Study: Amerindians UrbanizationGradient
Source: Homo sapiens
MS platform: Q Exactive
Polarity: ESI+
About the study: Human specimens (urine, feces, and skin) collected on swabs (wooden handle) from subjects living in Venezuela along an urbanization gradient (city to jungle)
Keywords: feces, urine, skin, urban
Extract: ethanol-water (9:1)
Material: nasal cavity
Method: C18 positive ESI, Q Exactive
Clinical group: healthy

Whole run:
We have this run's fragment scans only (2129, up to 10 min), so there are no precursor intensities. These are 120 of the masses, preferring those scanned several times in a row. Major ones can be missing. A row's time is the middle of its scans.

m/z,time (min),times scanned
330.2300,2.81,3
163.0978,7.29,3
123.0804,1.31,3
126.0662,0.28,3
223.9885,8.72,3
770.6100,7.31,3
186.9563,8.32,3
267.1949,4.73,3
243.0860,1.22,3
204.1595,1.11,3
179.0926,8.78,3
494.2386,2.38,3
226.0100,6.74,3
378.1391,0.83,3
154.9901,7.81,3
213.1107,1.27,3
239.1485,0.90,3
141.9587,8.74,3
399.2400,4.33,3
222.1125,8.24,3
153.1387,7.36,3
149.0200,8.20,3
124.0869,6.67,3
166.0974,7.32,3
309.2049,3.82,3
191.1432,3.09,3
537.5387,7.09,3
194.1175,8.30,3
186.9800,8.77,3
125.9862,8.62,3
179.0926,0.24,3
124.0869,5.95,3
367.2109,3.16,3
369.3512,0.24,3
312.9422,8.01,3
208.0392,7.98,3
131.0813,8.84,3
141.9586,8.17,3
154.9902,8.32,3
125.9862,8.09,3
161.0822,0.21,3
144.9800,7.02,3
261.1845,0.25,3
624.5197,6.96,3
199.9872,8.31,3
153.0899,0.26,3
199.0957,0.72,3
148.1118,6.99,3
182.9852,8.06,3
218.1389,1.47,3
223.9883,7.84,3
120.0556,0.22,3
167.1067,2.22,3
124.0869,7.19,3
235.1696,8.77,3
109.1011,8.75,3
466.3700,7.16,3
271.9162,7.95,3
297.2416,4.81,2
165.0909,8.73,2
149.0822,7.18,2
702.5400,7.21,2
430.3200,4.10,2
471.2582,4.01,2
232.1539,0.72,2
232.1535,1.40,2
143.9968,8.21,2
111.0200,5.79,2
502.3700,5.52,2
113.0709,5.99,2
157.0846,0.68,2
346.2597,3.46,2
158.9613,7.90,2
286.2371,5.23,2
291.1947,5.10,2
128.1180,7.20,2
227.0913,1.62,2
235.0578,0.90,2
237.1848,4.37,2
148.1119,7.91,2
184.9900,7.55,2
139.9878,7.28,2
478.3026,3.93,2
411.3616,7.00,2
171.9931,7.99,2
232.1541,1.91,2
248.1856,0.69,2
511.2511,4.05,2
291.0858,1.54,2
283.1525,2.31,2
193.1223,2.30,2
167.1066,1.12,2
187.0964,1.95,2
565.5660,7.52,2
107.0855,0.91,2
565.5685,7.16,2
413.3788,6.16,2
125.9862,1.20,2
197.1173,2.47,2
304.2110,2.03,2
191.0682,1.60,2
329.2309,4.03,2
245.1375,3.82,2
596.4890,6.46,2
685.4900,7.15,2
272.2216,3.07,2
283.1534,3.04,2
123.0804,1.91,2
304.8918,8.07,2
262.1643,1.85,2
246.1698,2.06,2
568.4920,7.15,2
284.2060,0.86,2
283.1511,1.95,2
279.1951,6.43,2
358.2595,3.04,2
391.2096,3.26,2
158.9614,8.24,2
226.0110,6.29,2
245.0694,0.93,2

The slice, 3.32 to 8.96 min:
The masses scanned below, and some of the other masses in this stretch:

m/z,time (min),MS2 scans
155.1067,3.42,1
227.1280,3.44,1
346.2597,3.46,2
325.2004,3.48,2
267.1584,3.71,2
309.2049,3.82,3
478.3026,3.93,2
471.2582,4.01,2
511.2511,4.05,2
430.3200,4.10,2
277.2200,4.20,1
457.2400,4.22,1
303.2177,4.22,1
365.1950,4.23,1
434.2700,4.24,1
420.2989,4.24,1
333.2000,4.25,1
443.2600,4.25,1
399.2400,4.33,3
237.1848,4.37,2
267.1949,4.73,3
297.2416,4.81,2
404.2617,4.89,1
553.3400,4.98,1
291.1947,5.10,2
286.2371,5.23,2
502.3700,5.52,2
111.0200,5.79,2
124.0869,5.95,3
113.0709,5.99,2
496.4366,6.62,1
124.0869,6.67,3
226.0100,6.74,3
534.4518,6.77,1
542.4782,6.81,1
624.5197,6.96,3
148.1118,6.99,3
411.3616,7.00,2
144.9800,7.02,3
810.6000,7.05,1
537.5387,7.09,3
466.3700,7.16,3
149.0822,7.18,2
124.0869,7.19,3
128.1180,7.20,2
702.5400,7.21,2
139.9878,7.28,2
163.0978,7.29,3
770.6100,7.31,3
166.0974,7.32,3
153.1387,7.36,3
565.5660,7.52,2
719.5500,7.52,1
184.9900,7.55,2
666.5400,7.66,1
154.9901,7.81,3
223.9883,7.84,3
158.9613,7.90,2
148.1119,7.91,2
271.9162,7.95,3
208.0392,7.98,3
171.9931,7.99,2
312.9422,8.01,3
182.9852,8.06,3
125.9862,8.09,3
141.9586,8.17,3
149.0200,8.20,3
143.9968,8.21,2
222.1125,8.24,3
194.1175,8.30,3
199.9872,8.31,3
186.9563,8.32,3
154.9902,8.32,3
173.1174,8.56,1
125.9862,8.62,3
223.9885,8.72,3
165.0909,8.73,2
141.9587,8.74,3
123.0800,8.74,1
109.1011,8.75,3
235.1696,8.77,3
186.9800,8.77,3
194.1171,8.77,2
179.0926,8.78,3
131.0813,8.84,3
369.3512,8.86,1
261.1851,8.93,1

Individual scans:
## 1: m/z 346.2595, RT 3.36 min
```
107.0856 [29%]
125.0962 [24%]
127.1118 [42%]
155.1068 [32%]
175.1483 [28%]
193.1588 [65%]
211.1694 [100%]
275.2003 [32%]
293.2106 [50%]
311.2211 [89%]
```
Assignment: Ion C18H36NO5+, likely [M+NH4]+ of C18H32O5; structure open. (p = 0.92).
Peaks: m/z 311.2211 C18H31O4+ loss of H2O + NH3; m/z 293.2106 C18H29O3+ loss of 2 H2O + NH3; m/z 275.2003 C18H27O2+; m/z 211.1694 C13H23O2+; m/z 175.1483 C13H19+; m/z 155.1068 C9H15O2+; m/z 127.1118 C8H15O+; m/z 107.0856 C8H11+

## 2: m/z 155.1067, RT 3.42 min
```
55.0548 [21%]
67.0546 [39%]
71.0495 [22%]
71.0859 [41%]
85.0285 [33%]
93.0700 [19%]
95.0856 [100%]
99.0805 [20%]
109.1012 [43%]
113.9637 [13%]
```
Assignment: The ion is C9H15O2+. (p = 1.00).
Peaks: m/z 109.1012 C8H13+ loss of CH2O2; m/z 99.0805 C6H11O+ loss of C3H4O; m/z 95.0856 C7H11+ loss of C2H4O2; m/z 93.0700 C7H9+ loss of C2H6O2; m/z 85.0285 C4H5O2+ loss of C5H10; m/z 71.0859 C5H11+ loss of C4H4O2; m/z 71.0495 C4H7O+ loss of C5H8O; m/z 67.0546 C5H7+ loss of C4H8O2; m/z 55.0548 C4H7+

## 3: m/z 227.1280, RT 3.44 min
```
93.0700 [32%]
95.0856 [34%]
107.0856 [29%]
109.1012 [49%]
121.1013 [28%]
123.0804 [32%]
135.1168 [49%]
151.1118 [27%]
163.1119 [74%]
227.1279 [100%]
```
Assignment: The ion is C12H19O4+. (p = 1.00).
Peaks: m/z 227.1279 C12H19O4+ (precursor); m/z 163.1119 C11H15O+ loss of CH2O2 + H2O; m/z 151.1118 C10H15O+ loss of C2H4O3; m/z 135.1168 C10H15+ loss of C2H4O4; m/z 109.1012 C8H13+; m/z 107.0856 C8H11+; m/z 95.0856 C7H11+; m/z 93.0700 C7H9+

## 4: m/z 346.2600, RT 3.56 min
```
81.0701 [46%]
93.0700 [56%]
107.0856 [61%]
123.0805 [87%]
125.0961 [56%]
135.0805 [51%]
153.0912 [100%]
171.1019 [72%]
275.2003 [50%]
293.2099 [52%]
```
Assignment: Ion C18H36NO5+, likely [M+NH4]+ of C18H32O5; structure open. (p = 0.98).
Peaks: m/z 293.2099 C18H29O3+ loss of 2 H2O + NH3; m/z 275.2003 C18H27O2+; m/z 171.1019 C9H15O3+; m/z 153.0912 C9H13O2+; m/z 107.0856 C8H11+; m/z 93.0700 C7H9+; m/z 81.0701 C6H9+

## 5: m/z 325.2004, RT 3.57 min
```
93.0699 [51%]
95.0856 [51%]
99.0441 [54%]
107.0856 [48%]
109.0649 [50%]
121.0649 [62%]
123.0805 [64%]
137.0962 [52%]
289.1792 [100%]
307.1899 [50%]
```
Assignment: The ion is C18H29O5+. (p = 1.00).
Peaks: m/z 307.1899 C18H27O4+ loss of H2O; m/z 289.1792 C18H25O3+ loss of 2 H2O; m/z 137.0962 C9H13O+; m/z 121.0649 C8H9O+; m/z 109.0649 C7H9O+; m/z 107.0856 C8H11+; m/z 99.0441 C5H7O2+; m/z 95.0856 C7H11+; m/z 93.0699 C7H9+

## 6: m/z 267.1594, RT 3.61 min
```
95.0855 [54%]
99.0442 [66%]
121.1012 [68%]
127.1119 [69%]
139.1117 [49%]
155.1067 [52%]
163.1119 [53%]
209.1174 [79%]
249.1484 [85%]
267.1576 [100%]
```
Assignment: The ion is C15H23O4+. (p = 1.00).
Peaks: m/z 267.1576 C15H23O4+ (precursor); m/z 249.1484 C15H21O3+ loss of H2O; m/z 209.1174 C12H17O3+ loss of C3H6O; m/z 163.1119 C11H15O+; m/z 155.1067 C9H15O2+; m/z 139.1117 C9H15O+; m/z 127.1119 C8H15O+; m/z 99.0442 C5H7O2+; m/z 95.0855 C7H11+

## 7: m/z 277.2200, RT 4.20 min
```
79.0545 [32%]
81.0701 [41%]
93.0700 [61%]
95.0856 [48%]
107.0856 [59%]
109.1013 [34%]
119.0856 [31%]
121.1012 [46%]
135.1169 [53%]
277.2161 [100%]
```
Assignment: Formula candidates: C15H33O2S+ 0.16. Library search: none.

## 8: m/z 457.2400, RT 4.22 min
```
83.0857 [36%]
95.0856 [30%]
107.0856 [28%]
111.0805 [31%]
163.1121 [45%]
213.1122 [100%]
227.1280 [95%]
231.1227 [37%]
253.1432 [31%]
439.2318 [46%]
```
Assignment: Tentative composition C21H38NaO9+. Another ion of the same compound would help confirm this. (p = 0.66).
Peaks: m/z 439.2318 C21H36NaO8+ loss of H2O; m/z 253.1432 C14H21O4+; m/z 231.1227 C11H19O5+; m/z 227.1280 C12H19O4+; m/z 213.1122 C11H17O4+; m/z 163.1121 C11H15O+; m/z 111.0805 C7H11O+; m/z 107.0856 C8H11+; m/z 95.0856 C7H11+; m/z 83.0857 C6H11+

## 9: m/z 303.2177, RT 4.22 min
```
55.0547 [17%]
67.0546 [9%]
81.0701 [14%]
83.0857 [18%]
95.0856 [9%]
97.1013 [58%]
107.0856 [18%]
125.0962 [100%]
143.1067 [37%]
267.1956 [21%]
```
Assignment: Ion C16H31O5+, likely [M+H]+ of C16H30O5; structure open. This scan alone may not settle the call. (p = 0.86).
Peaks: m/z 267.1956 C16H27O3+ loss of 2 H2O; m/z 143.1067 C8H15O2+; m/z 107.0856 C8H11+; m/z 97.1013 C7H13+; m/z 95.0856 C7H11+; m/z 83.0857 C6H11+; m/z 81.0701 C6H9+; m/z 67.0546 C5H7+; m/z 55.0547 C4H7+

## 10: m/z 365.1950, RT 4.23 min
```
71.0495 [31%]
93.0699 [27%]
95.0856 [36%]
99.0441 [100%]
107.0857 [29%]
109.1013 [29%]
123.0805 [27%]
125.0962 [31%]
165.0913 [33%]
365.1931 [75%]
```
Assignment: Tentative composition C18H30NaO6+. Another ion of the same compound would help confirm this. (p = 0.60).
Peaks: m/z 365.1931 C18H30NaO6+ (precursor); m/z 165.0913 C10H13O2+; m/z 109.1013 C8H13+; m/z 107.0857 C8H11+; m/z 99.0441 C5H7O2+; m/z 95.0856 C7H11+; m/z 93.0699 C7H9+; m/z 71.0495 C4H7O+

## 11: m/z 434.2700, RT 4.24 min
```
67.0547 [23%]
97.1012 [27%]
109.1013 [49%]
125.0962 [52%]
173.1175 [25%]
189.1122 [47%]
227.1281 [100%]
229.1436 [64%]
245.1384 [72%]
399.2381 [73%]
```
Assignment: Fragments with one fitting formula: 109.1013 C8H13+, 97.1012 C7H13+, 67.0547 C5H7+. Formula: undetermined. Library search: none.

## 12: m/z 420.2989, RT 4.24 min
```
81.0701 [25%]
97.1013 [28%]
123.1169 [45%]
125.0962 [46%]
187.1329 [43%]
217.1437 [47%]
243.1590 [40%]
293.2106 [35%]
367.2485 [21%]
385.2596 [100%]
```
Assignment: Fragments with one fitting formula: 123.1169 C9H15+, 97.1013 C7H13+, 81.0701 C6H9+. Formula: undetermined. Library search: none.

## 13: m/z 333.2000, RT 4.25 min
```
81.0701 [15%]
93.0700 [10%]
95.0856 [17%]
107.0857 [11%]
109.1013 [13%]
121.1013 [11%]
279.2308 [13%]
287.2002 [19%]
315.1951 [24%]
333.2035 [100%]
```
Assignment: Fragments with one fitting formula: 109.1013 C8H13+, 107.0857 C8H11+, 95.0856 C7H11+, 93.0700 C7H9+, 81.0701 C6H9+. Formula: undetermined. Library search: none.

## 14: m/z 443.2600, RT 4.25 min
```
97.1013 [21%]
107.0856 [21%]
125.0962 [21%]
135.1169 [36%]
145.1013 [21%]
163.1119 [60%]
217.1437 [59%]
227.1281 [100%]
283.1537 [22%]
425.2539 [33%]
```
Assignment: Fragments with one fitting formula: 163.1119 C11H15O+, 145.1013 C11H13+, 135.1169 C10H15+, 107.0856 C8H11+, 97.1013 C7H13+. Formula: undetermined. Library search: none.

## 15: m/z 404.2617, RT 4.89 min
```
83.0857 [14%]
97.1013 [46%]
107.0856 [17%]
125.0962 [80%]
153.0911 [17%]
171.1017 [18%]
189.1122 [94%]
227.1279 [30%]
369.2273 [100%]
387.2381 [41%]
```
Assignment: Ion C20H38NO7+, likely [M+NH4]+ of C20H34O7; structure open. (p = 0.96).
Peaks: m/z 387.2381 C20H35O7+ loss of NH3; m/z 369.2273 C20H33O6+ loss of H2O + NH3; m/z 227.1279 C12H19O4+; m/z 189.1122 C9H17O4+; m/z 171.1017 C9H15O3+; m/z 153.0911 C9H13O2+; m/z 107.0856 C8H11+; m/z 97.1013 C7H13+; m/z 83.0857 C6H11+

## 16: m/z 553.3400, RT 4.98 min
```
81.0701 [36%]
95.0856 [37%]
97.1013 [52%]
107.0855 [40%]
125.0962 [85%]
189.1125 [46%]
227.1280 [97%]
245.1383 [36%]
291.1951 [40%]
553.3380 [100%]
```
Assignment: Fragments with one fitting formula: 107.0855 C8H11+, 97.1013 C7H13+, 95.0856 C7H11+, 81.0701 C6H9+. Formula candidates: C29H50N2O6P+ 0.48; C30H49O9+ 0.19. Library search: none.

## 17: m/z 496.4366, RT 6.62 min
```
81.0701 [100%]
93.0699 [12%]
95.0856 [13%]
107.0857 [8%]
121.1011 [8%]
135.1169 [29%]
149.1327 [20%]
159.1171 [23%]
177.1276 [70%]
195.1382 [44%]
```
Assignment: Tentative composition C30H58NO4+. (p = 0.53).
Peaks: m/z 195.1382 C12H19O2+; m/z 177.1276 C12H17O+; m/z 159.1171 C12H15+; m/z 149.1327 C11H17+; m/z 135.1169 C10H15+; m/z 107.0857 C8H11+; m/z 95.0856 C7H11+; m/z 93.0699 C7H9+; m/z 81.0701 C6H9+

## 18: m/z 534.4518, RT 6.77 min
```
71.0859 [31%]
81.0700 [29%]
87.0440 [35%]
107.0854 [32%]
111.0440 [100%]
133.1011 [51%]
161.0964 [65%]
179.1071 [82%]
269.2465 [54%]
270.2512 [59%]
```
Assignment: The ion is C33H60NO4+. (p = 0.93).
Peaks: m/z 269.2465 C17H33O2+; m/z 179.1071 C11H15O2+; m/z 161.0964 C11H13O+; m/z 111.0440 C6H7O2+; m/z 107.0854 C8H11+; m/z 87.0440 C4H7O2+; m/z 81.0700 C6H9+; m/z 71.0859 C5H11+

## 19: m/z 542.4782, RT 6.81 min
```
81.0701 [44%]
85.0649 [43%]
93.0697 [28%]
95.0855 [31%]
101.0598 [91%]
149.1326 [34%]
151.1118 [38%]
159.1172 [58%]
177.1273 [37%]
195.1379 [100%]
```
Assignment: Formula C32H60O5 ([M+NH4]+), rings plus double bonds: 3. No structure assigned.
Peaks: m/z 195.1379 C12H19O2+; m/z 177.1273 C12H17O+; m/z 159.1172 C12H15+; m/z 151.1118 C10H15O+; m/z 149.1326 C11H17+; m/z 101.0598 C5H9O2+; m/z 95.0855 C7H11+; m/z 93.0697 C7H9+; m/z 85.0649 C5H9O+; m/z 81.0701 C6H9+

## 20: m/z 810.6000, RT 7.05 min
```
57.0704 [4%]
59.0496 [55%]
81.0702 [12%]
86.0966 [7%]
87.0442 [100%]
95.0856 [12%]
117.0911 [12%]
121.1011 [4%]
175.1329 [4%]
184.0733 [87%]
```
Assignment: Lipid PC 38:4 (C46H84NO8P, [M+H]+); chains and positions are not fixed. (p = 0.90).
Peaks: m/z 184.0733 C5H15NO4P+; m/z 117.0911 C6H13O2+; m/z 95.0856 C7H11+; m/z 87.0442 C4H7O2+; m/z 86.0966 C5H12N+; m/z 81.0702 C6H9+; m/z 59.0496 C3H7O+; m/z 57.0704 C4H9+

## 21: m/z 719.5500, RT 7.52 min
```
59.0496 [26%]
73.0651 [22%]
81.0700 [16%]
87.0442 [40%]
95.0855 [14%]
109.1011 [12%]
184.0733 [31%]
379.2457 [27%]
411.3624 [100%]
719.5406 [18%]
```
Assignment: Fragments with one fitting formula: 109.1011 C8H13+, 95.0855 C7H11+, 87.0442 C4H7O2+, 81.0700 C6H9+, 73.0651 C4H9O+, 59.0496 C3H7O+. Formula: undetermined. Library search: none.

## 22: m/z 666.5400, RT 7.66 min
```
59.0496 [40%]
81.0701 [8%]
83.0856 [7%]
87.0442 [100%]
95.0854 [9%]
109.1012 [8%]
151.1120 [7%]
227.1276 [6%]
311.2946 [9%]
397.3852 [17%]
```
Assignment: Fragments with one fitting formula: 151.1120 C10H15O+, 109.1012 C8H13+, 95.0854 C7H11+, 87.0442 C4H7O2+, 83.0856 C6H11+, 81.0701 C6H9+, 59.0496 C3H7O+. Formula: undetermined. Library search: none.

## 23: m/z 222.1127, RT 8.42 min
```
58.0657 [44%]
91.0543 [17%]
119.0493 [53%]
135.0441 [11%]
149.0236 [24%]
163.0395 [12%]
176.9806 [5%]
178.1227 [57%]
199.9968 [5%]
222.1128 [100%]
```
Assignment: The ion is C12H16NO3+. (p = 1.00).
Peaks: m/z 222.1128 C12H16NO3+ (precursor); m/z 178.1227 C11H16NO+ loss of CO2; m/z 163.0395 C9H7O3+ loss of C3H9N; m/z 149.0236 C8H5O3+ loss of C4H11N; m/z 135.0441 C8H7O2+ loss of C4H9NO; m/z 119.0493 C8H7O+; m/z 91.0543 C7H7+; m/z 58.0657 C3H8N+
Structure candidates for C12H16NO3 [M]+, most likely first: C[N+](C)(C)CC(=O)c1ccc(C(=O)O)cc1 (in silico) 9%; C[N+](C)(C)C(C(=O)O)C(=O)c1ccccc1 (in silico) 7%; other 84%

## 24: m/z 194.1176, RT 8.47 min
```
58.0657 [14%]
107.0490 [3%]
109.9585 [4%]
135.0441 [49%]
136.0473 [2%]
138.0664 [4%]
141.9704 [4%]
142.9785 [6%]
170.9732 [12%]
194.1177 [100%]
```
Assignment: The ion is C11H16NO2+. (p = 0.99).
Peaks: m/z 194.1177 C11H16NO2+ (precursor); m/z 135.0441 C8H7O2+ loss of C3H9N; m/z 107.0490 C7H7O+ loss of C4H9NO; m/z 58.0657 C3H8N+
Structure candidates, most likely first: 4-[2-(methylamino)propyl]benzoic acid, CNC(C)Cc1ccc(C(=O)O)cc1 as [M+H]+ 6%; 3,4-Methylenedioxy-N-methylamphetamine (MDMA), CNC(C)Cc1ccc2c(c1)OCO2 as [M+H]+ 6%; (4-carboxyphenyl)methyl-trimethylazanium, C[N+](C)(C)Cc1ccc(C(=O)O)cc1 as [M]+ 5%; other 83%

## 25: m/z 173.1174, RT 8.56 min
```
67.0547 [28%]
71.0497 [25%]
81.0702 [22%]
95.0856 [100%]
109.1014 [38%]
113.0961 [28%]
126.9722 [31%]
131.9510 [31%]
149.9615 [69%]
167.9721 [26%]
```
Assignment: Ion C9H17O3+, likely [M+H]+ of C9H16O3; structure open. (p = 0.92).
Peaks: m/z 113.0961 C7H13O+ loss of C2H4O2; m/z 109.1014 C8H13+ loss of CH2O2 + H2O; m/z 95.0856 C7H11+ loss of C2H6O3; m/z 81.0702 C6H9+ loss of C3H8O3; m/z 71.0497 C4H7O+; m/z 67.0547 C5H7+

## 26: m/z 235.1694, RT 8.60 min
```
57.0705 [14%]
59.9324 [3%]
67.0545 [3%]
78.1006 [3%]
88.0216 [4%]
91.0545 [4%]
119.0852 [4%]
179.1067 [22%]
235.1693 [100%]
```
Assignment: Best structure, with high confidence: 3,5-Ditert-butyl-4-hydroxybenzaldehyde, CC(C)(C)c1cc(C=O)cc(C(C)(C)C)c1O (C15H22O2, [M+H]+). (p = 0.95).
Peaks: m/z 235.1693 C15H23O2+ (precursor); m/z 179.1067 C11H15O2+ from *c1cc(C=O)cc(C(C)(C)C)c1O; m/z 119.0852 C9H11+; m/z 91.0545 C7H7+ benzyl/tropylium; m/z 67.0545 C5H7+; m/z 57.0705 C4H9+ from *C(C)(C)C
Structure candidates for C15H22O2 [M+H]+, most likely first: 3,5-Ditert-butyl-4-hydroxybenzaldehyde, CC(C)(C)c1cc(C=O)cc(C(C)(C)C)c1O 95%; other 5%

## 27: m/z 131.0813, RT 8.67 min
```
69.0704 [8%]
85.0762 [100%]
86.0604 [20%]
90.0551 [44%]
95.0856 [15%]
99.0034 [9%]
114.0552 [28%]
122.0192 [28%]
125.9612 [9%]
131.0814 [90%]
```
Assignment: The ion is C5H11N2O2+. (p = 0.96). Class: Carboxylic acids and derivatives.
Peaks: m/z 131.0814 C5H11N2O2+ (precursor); m/z 114.0552 C5H8NO2+ loss of NH3; m/z 90.0551 C3H8NO2+ loss of C2H3N; m/z 86.0604 C4H8NO+ loss of CH3NO; m/z 85.0762 C4H9N2+ loss of CH2O2

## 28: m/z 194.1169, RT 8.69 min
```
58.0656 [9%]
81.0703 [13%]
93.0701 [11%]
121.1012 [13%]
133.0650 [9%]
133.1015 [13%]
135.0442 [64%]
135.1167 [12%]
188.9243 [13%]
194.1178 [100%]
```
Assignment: The ion is C11H16NO2+. (p = 0.99).
Peaks: m/z 194.1178 C11H16NO2+ (precursor); m/z 135.1167 C10H15+ loss of CHNO2; m/z 135.0442 C8H7O2+ loss of C3H9N; m/z 133.0650 C9H9O+ loss of C2H7NO; m/z 93.0701 C7H9+; m/z 81.0703 C6H9+

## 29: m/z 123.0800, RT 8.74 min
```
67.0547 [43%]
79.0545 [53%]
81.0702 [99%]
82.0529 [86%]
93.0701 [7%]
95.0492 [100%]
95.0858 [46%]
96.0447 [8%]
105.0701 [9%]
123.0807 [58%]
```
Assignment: The ion is C8H11O+. (p = 0.98).
Peaks: m/z 105.0701 C8H9+ loss of H2O; m/z 95.0858 C7H11+ loss of CO; m/z 95.0492 C6H7O+ loss of C2H4; m/z 93.0701 C7H9+ loss of CH2O; m/z 81.0702 C6H9+ loss of C2H2O; m/z 79.0545 C6H7+ loss of C2H4O; m/z 67.0547 C5H7+ loss of C3H4O

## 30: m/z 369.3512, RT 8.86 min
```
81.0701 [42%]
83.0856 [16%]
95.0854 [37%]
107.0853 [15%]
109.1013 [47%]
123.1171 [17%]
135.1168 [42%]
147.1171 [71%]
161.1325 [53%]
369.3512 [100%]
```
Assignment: The ion is C27H45+. (p = 1.00). Class: Steroids and steroid derivatives.
Peaks: m/z 369.3512 C27H45+ (precursor); m/z 161.1325 C12H17+; m/z 147.1171 C11H15+; m/z 135.1168 C10H15+; m/z 123.1171 C9H15+; m/z 109.1013 C8H13+; m/z 107.0853 C8H11+; m/z 95.0854 C7H11+; m/z 83.0856 C6H11+; m/z 81.0701 C6H9+

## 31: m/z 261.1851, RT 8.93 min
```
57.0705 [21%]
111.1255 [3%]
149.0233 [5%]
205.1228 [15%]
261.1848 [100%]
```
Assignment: The ion is C17H25O2+. (p = 0.99).
Peaks: m/z 261.1848 C17H25O2+ (precursor); m/z 205.1228 C13H17O2+ loss of C4H8; m/z 57.0705 C4H9+
Structure candidates for C17H24O2 [M+H]+, most likely first: 1-(3,5-ditert-butyl-4-hydroxyphenyl)prop-2-en-1-one, C=CC(=O)c1cc(C(C)(C)C)c(O)c(C(C)(C)C)c1 6%; 6,8-ditert-butyl-3,4-dihydrochromen-2-one, CC(C)(C)c1cc2c(c(C(C)(C)C)c1)OC(=O)CC2 3%; CC(=O)c1cc(C(C)(C)C)c(C=O)c(C(C)(C)C)c1 (in silico) 3%; other 88%

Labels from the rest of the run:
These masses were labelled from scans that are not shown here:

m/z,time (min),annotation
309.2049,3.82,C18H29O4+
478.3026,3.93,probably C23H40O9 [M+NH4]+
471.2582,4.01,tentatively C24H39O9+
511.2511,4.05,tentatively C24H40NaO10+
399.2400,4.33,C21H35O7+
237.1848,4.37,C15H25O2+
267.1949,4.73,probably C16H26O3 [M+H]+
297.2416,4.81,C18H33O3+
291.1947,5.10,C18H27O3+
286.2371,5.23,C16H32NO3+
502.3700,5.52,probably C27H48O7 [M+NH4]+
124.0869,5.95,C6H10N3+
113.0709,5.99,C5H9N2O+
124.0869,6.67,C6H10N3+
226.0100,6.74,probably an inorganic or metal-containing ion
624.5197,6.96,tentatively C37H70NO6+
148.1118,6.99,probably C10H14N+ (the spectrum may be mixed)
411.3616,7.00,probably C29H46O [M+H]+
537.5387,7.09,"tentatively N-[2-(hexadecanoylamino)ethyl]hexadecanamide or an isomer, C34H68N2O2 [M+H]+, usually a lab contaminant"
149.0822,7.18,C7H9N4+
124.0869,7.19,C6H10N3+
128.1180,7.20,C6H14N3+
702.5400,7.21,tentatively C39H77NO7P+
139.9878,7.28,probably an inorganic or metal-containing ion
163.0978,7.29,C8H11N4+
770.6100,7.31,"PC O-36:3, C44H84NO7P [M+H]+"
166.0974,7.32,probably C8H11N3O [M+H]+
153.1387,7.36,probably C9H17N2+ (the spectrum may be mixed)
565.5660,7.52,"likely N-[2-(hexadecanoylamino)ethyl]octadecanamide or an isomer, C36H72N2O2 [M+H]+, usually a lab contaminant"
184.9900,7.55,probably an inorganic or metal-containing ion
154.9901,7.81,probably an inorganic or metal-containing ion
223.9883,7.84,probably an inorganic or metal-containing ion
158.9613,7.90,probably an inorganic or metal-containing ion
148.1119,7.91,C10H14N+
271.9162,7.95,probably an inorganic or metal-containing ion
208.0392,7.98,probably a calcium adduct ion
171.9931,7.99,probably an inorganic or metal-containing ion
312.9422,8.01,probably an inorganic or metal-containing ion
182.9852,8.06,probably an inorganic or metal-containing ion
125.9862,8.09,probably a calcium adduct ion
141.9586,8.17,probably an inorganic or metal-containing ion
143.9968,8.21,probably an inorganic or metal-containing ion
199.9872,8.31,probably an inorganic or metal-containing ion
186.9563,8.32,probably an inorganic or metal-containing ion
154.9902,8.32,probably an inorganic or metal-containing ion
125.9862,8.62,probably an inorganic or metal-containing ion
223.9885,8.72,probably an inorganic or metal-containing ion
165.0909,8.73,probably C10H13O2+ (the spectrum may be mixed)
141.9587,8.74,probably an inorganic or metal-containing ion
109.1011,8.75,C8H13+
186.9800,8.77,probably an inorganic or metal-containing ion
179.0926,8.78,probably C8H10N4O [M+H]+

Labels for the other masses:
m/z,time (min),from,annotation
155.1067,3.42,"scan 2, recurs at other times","C9H15O2+ (perhaps background, or a peak's tail)"
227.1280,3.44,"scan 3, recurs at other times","C12H19O4+ (perhaps background, or a peak's tail)"
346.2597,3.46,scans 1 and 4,probably C18H32O5 [M+NH4]+
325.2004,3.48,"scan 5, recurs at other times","C18H29O5+ (perhaps background, or a peak's tail)"
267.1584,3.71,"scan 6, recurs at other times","C15H23O4+ (perhaps background, or a peak's tail)"
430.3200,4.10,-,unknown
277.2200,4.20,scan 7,unknown
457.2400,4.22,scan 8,tentatively C21H38NaO9+
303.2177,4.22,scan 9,probably C16H30O5 [M+H]+
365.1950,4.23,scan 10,tentatively C18H30NaO6+
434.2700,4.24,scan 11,unknown
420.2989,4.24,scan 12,unknown
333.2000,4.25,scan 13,unknown
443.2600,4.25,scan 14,unknown
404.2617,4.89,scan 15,probably C20H34O7 [M+NH4]+
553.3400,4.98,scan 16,unknown
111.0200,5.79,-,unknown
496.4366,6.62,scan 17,tentatively C30H58NO4+
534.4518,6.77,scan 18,C33H60NO4+
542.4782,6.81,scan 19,probably C32H60O5 [M+NH4]+
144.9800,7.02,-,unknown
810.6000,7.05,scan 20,"PC 38:4, C46H84NO8P [M+H]+"
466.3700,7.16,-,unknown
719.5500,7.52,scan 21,unknown
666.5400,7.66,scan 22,unknown
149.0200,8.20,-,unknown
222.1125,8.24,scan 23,C12H16NO3+
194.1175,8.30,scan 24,C11H16NO2+
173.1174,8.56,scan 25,probably C9H16O3 [M+H]+
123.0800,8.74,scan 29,C8H11O+
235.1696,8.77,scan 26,"3,5-Ditert-butyl-4-hydroxybenzaldehyde, C15H22O2 [M+H]+, usually a lab contaminant"
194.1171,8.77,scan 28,C11H16NO2+
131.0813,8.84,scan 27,C5H11N2O2+
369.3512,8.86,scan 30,C27H45+
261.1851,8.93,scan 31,C17H25O2+